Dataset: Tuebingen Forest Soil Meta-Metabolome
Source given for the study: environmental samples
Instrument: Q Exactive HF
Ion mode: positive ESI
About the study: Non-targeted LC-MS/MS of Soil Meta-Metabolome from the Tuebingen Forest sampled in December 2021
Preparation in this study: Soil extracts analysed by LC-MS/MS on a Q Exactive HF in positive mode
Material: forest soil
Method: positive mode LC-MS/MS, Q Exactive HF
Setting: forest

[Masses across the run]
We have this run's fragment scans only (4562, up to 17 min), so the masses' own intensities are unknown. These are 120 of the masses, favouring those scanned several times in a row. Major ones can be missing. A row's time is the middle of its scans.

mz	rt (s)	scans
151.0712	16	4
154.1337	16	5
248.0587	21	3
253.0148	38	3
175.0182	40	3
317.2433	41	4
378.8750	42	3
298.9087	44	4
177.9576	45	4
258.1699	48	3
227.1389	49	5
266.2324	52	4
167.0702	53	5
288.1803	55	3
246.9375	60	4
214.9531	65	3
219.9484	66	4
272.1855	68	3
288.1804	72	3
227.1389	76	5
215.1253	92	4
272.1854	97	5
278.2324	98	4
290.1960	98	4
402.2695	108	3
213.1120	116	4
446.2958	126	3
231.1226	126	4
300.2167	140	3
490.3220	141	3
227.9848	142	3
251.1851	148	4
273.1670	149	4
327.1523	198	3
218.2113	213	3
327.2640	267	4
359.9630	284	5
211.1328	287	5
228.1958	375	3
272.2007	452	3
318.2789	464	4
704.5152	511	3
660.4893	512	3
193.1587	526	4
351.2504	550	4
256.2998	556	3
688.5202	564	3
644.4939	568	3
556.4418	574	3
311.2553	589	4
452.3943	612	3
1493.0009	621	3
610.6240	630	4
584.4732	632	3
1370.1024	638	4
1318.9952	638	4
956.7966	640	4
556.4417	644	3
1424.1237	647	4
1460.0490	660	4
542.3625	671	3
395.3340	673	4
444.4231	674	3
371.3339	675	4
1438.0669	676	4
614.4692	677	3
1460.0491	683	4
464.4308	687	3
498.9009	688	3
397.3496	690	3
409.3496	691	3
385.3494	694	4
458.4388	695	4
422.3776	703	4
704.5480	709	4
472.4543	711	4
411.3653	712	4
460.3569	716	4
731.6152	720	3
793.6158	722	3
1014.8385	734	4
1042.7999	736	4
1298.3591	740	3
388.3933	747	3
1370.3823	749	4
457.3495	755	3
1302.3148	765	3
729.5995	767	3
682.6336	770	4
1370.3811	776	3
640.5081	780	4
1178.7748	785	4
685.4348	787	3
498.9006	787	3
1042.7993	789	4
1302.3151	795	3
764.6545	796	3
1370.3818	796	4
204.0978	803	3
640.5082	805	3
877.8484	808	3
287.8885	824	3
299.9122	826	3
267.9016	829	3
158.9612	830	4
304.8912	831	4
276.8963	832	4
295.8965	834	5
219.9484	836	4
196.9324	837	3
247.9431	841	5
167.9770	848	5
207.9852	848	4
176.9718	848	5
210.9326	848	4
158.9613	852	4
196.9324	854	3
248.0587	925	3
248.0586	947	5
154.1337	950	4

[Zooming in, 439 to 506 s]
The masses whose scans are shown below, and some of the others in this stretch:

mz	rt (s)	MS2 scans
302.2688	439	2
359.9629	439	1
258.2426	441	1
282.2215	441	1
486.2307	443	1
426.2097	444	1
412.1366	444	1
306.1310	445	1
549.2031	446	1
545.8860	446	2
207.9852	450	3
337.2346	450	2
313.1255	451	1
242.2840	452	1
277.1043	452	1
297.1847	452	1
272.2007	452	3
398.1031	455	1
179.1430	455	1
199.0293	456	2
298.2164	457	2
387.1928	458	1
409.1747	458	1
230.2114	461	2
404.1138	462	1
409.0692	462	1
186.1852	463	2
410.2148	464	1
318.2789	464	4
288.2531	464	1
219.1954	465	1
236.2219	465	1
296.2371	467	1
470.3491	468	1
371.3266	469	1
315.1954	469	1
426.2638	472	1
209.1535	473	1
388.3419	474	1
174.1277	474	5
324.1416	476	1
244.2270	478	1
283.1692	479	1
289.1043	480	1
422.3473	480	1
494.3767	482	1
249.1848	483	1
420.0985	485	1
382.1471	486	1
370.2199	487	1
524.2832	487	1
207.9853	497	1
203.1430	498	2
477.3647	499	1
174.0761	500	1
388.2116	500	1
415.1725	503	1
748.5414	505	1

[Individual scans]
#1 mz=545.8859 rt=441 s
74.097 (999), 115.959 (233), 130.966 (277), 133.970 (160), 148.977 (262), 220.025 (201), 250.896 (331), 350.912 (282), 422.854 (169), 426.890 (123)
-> Likely inorganic or metal-containing ion. Estimated probability 0.80.

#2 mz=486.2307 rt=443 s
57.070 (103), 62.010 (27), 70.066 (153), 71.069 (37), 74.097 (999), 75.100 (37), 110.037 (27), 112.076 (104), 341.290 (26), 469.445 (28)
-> By mass alone: 112.076 C6H10NO+, 74.097 C4H12N+, 70.066 C4H8N+, 57.070 C4H9+. Commonly read as 70.066 (proline immonium), though other structures fit. Ranked ion formulas (unconfirmed): C27H36NO5S+ 0.36.

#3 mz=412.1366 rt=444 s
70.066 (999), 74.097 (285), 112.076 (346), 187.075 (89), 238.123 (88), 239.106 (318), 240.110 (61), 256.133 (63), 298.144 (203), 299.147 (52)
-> By mass alone: 112.076 C6H10NO+, 74.097 C4H12N+, 70.066 C4H8N+. Commonly read as 70.066 (proline immonium), though other structures fit.

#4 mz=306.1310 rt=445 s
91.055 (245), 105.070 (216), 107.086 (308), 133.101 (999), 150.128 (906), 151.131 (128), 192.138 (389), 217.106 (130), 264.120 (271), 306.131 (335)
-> By mass alone: 150.128 C10H16N+, 133.101 C10H13+, 107.086 C8H11+, 105.070 C8H9+, 91.055 C7H7+. Commonly read as 91.055 (benzyl or tropylium), though other structures fit.

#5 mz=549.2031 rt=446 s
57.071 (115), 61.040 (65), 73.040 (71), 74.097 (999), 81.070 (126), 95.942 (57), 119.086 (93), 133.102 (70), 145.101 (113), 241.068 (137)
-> By mass alone: 133.102 C10H13+, 119.086 C9H11+, 81.070 C6H9+, 74.097 C4H12N+.

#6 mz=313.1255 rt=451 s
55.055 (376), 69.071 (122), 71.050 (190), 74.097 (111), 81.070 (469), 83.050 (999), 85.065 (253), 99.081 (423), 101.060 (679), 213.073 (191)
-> Best ion formula, uncertain: C13H22NaO7+. The call may need more than this one scan. Estimated probability 0.73.
Assigned peaks:
  55.055 C4H7+
  69.071 C5H9+
  71.050 C4H7O+
  81.070 C6H9+
  83.050 C5H7O+
  85.065 C5H9O+
  99.081 C6H11O+
  101.060 C5H9O2+
  213.073 C8H14NaO5+

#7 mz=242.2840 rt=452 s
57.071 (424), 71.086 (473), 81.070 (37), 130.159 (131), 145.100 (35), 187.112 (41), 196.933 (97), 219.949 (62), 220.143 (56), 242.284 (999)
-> Composition C16H36N+; not identified further. A better scan would help confirm this. Estimated probability 0.98.
Assigned peaks:
  57.071 C4H9+
  71.086 C5H11+
  130.159 C8H20N+
  242.284 C16H36N+ precursor

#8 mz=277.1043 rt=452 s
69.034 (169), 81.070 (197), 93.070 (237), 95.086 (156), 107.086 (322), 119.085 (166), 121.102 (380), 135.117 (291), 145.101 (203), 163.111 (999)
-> Best ion formula, uncertain: C13H18NaO5+. The call may need more than this one scan. Estimated probability 0.63.
Assigned peaks:
  69.034 C4H5O+
  81.070 C6H9+
  93.070 C7H9+
  95.086 C7H11+
  107.086 C8H11+
  119.085 C9H11+
  121.102 C9H13+
  135.117 C10H15+
  145.101 C11H13+
  163.111 C11H15O+

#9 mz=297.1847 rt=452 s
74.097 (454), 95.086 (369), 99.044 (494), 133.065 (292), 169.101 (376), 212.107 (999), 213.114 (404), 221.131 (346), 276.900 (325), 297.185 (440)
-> Best ion formula, uncertain: C20H25O2+. Estimated probability 0.87.
Assigned peaks:
  95.086 C7H11+
  99.044 C5H7O2+
  133.065 C9H9O+
  169.101 C13H13+
  297.185 C20H25O2+ precursor

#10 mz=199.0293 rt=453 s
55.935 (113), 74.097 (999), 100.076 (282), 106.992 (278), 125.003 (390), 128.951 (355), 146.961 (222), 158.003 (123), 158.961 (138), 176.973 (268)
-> No confident match or formula.

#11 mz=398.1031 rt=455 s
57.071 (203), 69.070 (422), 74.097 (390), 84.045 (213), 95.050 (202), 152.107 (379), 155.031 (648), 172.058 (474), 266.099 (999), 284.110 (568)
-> By mass alone: 152.107 C9H14NO+, 95.050 C6H7O+, 84.045 C4H6NO+, 74.097 C4H12N+, 69.070 C5H9+. Commonly read as 84.045 (glutamate or glutamine fragment), though other structures fit. Ranked ion formulas (unconfirmed): C19H19F3NO3S+ 0.34.

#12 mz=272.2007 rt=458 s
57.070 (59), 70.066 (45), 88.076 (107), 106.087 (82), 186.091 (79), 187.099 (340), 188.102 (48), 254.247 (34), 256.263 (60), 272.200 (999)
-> Composition C18H26NO+; not identified further. Estimated probability 0.93.
Assigned peaks:
  57.070 C4H9+
  70.066 C4H8N+
  88.076 C4H10NO+
  186.091 C12H12NO+
  187.099 C12H13NO+•
  272.200 C18H26NO+ precursor

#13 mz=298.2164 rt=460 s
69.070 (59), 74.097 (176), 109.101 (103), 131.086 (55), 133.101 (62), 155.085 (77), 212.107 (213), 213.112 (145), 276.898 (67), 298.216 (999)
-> Tentatively CC(C)c1ccc2c(c1)CCC1C(C)(N=C=O)CCCC21C (C20H27NO, [M+H]+). Estimated probability 0.63.
Structure candidates for C20H27NO [M+H]+, most likely first:
  CC(C)c1ccc2c(c1)CCC1C(C)(N=C=O)CCCC21C, p=0.63
  something else, p=0.37
Assigned peaks:
  69.070 C5H9+
  74.097 C4H12N+
  109.101 C8H13+
  131.086 C10H11+
  133.101 C10H13+
  212.107 C14H14NO+
  298.216 C20H28NO+ precursor

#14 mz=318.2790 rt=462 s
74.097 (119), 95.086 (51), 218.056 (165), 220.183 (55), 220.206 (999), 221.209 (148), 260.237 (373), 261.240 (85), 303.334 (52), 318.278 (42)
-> Composition C21H36NO+; not identified further. Estimated probability 0.99.
Assigned peaks:
  74.097 C4H12N+
  95.086 C7H11+
  220.206 C15H26N+
  260.237 C18H30N+
  318.278 C21H36NO+ precursor

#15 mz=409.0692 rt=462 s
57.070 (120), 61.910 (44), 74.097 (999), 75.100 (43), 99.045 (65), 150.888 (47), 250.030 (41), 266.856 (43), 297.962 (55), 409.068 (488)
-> By mass alone: 99.045 C5H7O2+, 74.097 C4H12N+, 57.070 C4H9+. Ranked ion formulas (unconfirmed): C17H17N2O8S+ 0.28.

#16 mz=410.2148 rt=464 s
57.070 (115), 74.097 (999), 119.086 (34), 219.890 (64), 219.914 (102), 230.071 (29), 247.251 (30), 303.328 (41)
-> Best ion formula, uncertain: C19H33NNaO7+. Another ion of the same compound would help confirm this. Estimated probability 0.74.
Assigned peaks:
  57.070 C4H9+
  74.097 C4H12N+

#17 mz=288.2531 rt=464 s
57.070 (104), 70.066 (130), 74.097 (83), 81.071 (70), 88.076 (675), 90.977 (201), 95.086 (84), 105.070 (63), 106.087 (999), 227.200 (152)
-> C16H33NO3, [M+H]+: Lauryl diethanolamide or an isomer (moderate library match). CCCCCCCCCCCC(=O)N(CCO)CCO Chain isomers are possible.
Assigned peaks:
  57.070 C4H9+
  70.066 C4H8N+
  81.071 C6H9+
  88.076 C4H10NO+
  95.086 C7H11+
  106.087 C4H12NO2+
  227.200 C14H27O2+

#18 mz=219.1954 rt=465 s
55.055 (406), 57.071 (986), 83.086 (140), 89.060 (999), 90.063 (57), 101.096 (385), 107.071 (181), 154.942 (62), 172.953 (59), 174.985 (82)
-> [M+H]+ of C12H26O3, probably 1-[2-(2-butoxyethoxy)ethoxy]butane, CCCCOCCOCCOCCCC. Estimated probability 0.70.
Structure candidates for C12H26O3 [M+H]+, most likely first:
  1-[2-(2-butoxyethoxy)ethoxy]butane, CCCCOCCOCCOCCCC, p=0.70
  something else, p=0.30
Assigned peaks:
  55.055 C4H7+
  57.071 C4H9+
  83.086 C6H11+
  101.096 C6H13O+
  107.071 C4H11O3+

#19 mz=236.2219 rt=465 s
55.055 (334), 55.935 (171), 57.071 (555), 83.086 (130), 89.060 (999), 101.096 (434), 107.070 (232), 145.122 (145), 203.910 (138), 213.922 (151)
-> Elutes with scan 18, and the two masses fit one molecule, C12H26O3, as [M+H]+ there and [M+NH4]+ here. [M+NH4]+ of C12H26O3, probably 1-[2-(2-butoxyethoxy)ethoxy]butane, CCCCOCCOCCOCCCC. Estimated probability 0.72.
Structure candidates for C12H26O3 [M+NH4]+, most likely first:
  1-[2-(2-butoxyethoxy)ethoxy]butane, CCCCOCCOCCOCCCC, p=0.72
  something else, p=0.28
Assigned peaks:
  55.055 C4H7+
  57.071 C4H9+
  83.086 C6H11+
  101.096 C6H13O+
  107.070 C4H11O3+

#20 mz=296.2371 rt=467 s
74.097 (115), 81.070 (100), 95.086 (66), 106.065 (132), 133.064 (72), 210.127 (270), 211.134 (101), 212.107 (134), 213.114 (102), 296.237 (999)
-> Best ion formula, uncertain: C21H30N+. Another ion of the same compound would help confirm this. Estimated probability 0.86.
Assigned peaks:
  74.097 C4H12N+
  81.070 C6H9+
  95.086 C7H11+
  106.065 C7H8N+
  296.237 C21H30N+ precursor

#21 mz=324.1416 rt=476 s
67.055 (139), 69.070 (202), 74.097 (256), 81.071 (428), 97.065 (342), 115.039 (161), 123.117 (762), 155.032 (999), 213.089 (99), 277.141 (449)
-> C14H23NNaO6+; most likely C14H23NO6 as [M+Na]+. No structure assigned. Estimated probability 0.92.
Assigned peaks:
  67.055 C5H7+
  69.070 C5H9+
  74.097 C4H12N+
  81.071 C6H9+
  97.065 C6H9O+
  115.039 C5H7O3+
  123.117 C9H15+
  155.032 C5H8NaO4+

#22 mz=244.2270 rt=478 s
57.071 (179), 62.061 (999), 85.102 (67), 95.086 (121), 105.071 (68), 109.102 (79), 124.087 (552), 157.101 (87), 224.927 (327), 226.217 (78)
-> Level 3: NAE 12:0 | C14H29NO2 | [M+H]+.
Assigned peaks:
  57.071 C4H9+
  62.061 C2H8NO+
  85.102 C6H13+
  95.086 C7H11+
  105.071 C8H9+
  109.102 C8H13+
  226.217 C14H28NO+

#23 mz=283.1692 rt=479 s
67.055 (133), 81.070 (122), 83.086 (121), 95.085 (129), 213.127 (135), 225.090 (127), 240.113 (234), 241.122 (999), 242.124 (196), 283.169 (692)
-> Composition C19H23O2+; not identified further. A better scan would help confirm this.

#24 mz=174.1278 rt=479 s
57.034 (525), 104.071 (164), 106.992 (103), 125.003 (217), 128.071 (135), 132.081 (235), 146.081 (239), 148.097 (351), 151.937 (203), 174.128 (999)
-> Best ion formula, uncertain: C12H16N+. Some main peaks are unassigned, so the spectrum may be mixed.

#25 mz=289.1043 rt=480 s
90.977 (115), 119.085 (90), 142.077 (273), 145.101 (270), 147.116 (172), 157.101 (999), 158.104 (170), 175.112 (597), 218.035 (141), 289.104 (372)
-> By mass alone: 157.101 C12H13+, 145.101 C11H13+, 119.085 C9H11+.

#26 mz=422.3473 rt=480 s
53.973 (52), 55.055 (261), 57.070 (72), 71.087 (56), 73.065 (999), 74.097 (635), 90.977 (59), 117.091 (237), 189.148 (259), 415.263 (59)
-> Best ion formula, uncertain: C22H48NO6+. Estimated probability 0.81.
Structure candidates for C22H48NO6 [M]+, most likely first:
  CC[N+](C)(C)CCCCOCC(C)(COC)COCC(C)(CO)COCCOC, p=0.17
  something else, p=0.83
Assigned peaks:
  55.055 C4H7+
  57.070 C4H9+
  71.087 C5H11+
  73.065 C4H9O+
  74.097 C4H12N+
  117.091 C6H13O2+
  189.148 C10H21O3+

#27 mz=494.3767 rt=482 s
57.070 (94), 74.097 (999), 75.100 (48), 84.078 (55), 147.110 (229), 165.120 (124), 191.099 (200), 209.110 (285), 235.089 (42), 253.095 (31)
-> By mass alone: 74.097 C4H12N+, 57.070 C4H9+.

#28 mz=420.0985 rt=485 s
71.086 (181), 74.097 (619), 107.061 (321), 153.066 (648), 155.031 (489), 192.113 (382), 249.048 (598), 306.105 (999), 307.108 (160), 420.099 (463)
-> By mass alone: 107.061 C6H7N2+, 74.097 C4H12N+, 71.086 C5H11+.

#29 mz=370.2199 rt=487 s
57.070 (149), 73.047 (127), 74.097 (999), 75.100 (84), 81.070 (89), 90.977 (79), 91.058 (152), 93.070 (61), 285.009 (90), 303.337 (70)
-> By mass alone: 93.070 C7H9+, 81.070 C6H9+, 74.097 C4H12N+, 57.070 C4H9+. Ranked ion formulas (unconfirmed): C23H32NOS+ 0.20.

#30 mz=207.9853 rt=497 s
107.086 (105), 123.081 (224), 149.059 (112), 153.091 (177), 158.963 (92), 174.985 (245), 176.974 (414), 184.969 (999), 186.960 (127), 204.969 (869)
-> Not annotated.

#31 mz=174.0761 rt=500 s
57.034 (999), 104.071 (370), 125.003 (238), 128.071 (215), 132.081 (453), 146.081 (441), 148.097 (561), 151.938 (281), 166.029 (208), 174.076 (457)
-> Composition C7H12NO4+; not identified further.

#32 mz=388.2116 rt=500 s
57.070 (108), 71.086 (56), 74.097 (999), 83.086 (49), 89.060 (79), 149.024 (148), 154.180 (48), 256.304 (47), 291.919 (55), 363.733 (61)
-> Best ion formula, uncertain: C22H30NO5+. Estimated probability 0.58.
Assigned peaks:
  57.070 C4H9+
  71.086 C5H11+
  83.086 C6H11+
  149.024 C8H5O3+

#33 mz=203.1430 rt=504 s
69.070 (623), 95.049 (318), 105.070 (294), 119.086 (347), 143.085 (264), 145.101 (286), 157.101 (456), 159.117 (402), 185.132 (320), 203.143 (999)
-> Composition C14H19O+; not identified further. Estimated probability 1.00.
Assigned peaks:
  69.070 C5H9+
  95.049 C6H7O+
  105.070 C8H9+
  119.086 C9H11+
  143.085 C11H11+
  145.101 C11H13+
  157.101 C12H13+
  159.117 C12H15+
  185.132 C14H17+
  203.143 C14H19O+ precursor

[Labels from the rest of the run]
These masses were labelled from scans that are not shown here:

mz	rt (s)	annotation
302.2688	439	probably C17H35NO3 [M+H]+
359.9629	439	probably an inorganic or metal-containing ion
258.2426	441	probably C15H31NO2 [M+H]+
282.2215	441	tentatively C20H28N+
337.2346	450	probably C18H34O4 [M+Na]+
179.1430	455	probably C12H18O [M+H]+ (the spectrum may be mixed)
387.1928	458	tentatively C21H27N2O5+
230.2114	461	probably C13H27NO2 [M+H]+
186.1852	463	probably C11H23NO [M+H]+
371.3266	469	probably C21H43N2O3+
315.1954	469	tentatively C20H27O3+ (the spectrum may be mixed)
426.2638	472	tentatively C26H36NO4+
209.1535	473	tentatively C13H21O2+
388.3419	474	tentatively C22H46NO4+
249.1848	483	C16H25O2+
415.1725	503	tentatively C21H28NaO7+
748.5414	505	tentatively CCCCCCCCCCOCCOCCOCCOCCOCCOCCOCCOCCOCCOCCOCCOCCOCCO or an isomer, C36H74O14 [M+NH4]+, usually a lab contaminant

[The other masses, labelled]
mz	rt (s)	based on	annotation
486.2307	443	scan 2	unlabelled
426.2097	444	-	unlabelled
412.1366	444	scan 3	unlabelled
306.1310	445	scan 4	unlabelled
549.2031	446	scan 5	unlabelled
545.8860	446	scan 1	probably an inorganic or metal-containing ion
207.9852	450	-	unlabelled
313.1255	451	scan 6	tentatively C13H22NaO7+
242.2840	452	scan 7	probably C16H36N+
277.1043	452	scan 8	tentatively C13H18NaO5+
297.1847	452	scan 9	tentatively C20H25O2+
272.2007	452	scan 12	C18H26NO+
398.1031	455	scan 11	unlabelled
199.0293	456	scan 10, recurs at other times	unlabelled (perhaps background, or a peak's tail)
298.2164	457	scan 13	tentatively CC(C)c1ccc2c(c1)CCC1C(C)(N=C=O)CCCC21C, C20H27NO [M+H]+
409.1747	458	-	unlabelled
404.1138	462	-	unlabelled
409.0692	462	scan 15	unlabelled
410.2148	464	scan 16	tentatively C19H33NNaO7+
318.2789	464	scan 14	C21H36NO+
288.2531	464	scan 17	tentatively Lauryl diethanolamide or an isomer, C16H33NO3 [M+H]+, usually a lab contaminant
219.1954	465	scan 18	likely 1-[2-(2-butoxyethoxy)ethoxy]butane, C12H26O3 [M+H]+, usually a lab contaminant
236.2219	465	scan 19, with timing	probably [M+NH4]+ of the molecule that gives 219.1954 (likely 1-[2-(2-butoxyethoxy)ethoxy]butane), usually a lab contaminant
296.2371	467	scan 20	tentatively C21H30N+
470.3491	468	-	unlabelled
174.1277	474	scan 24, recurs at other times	tentatively C12H16N+ (the spectrum may be mixed) (perhaps background, or a peak's tail)
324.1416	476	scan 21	probably C14H23NO6 [M+Na]+
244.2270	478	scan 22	NAE 12:0, C14H29NO2 [M+H]+
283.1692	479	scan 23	probably C19H23O2+
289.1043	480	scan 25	unlabelled
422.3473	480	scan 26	tentatively C22H48NO6+
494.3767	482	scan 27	unlabelled
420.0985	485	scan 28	unlabelled
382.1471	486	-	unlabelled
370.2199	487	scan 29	unlabelled
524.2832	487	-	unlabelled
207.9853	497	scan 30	unlabelled
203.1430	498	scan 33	C14H19O+
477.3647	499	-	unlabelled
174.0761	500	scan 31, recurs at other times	probably C7H12NO4+ (perhaps background, or a peak's tail)
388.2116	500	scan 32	tentatively C22H30NO5+

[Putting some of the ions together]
- At 465 s, 2 masses probably come from one molecule, likely 1-[2-(2-butoxyethoxy)ethoxy]butane (C12H26O3), usually a lab contaminant: 219.1954 [M+H]+ and 236.2219 [M+NH4]+.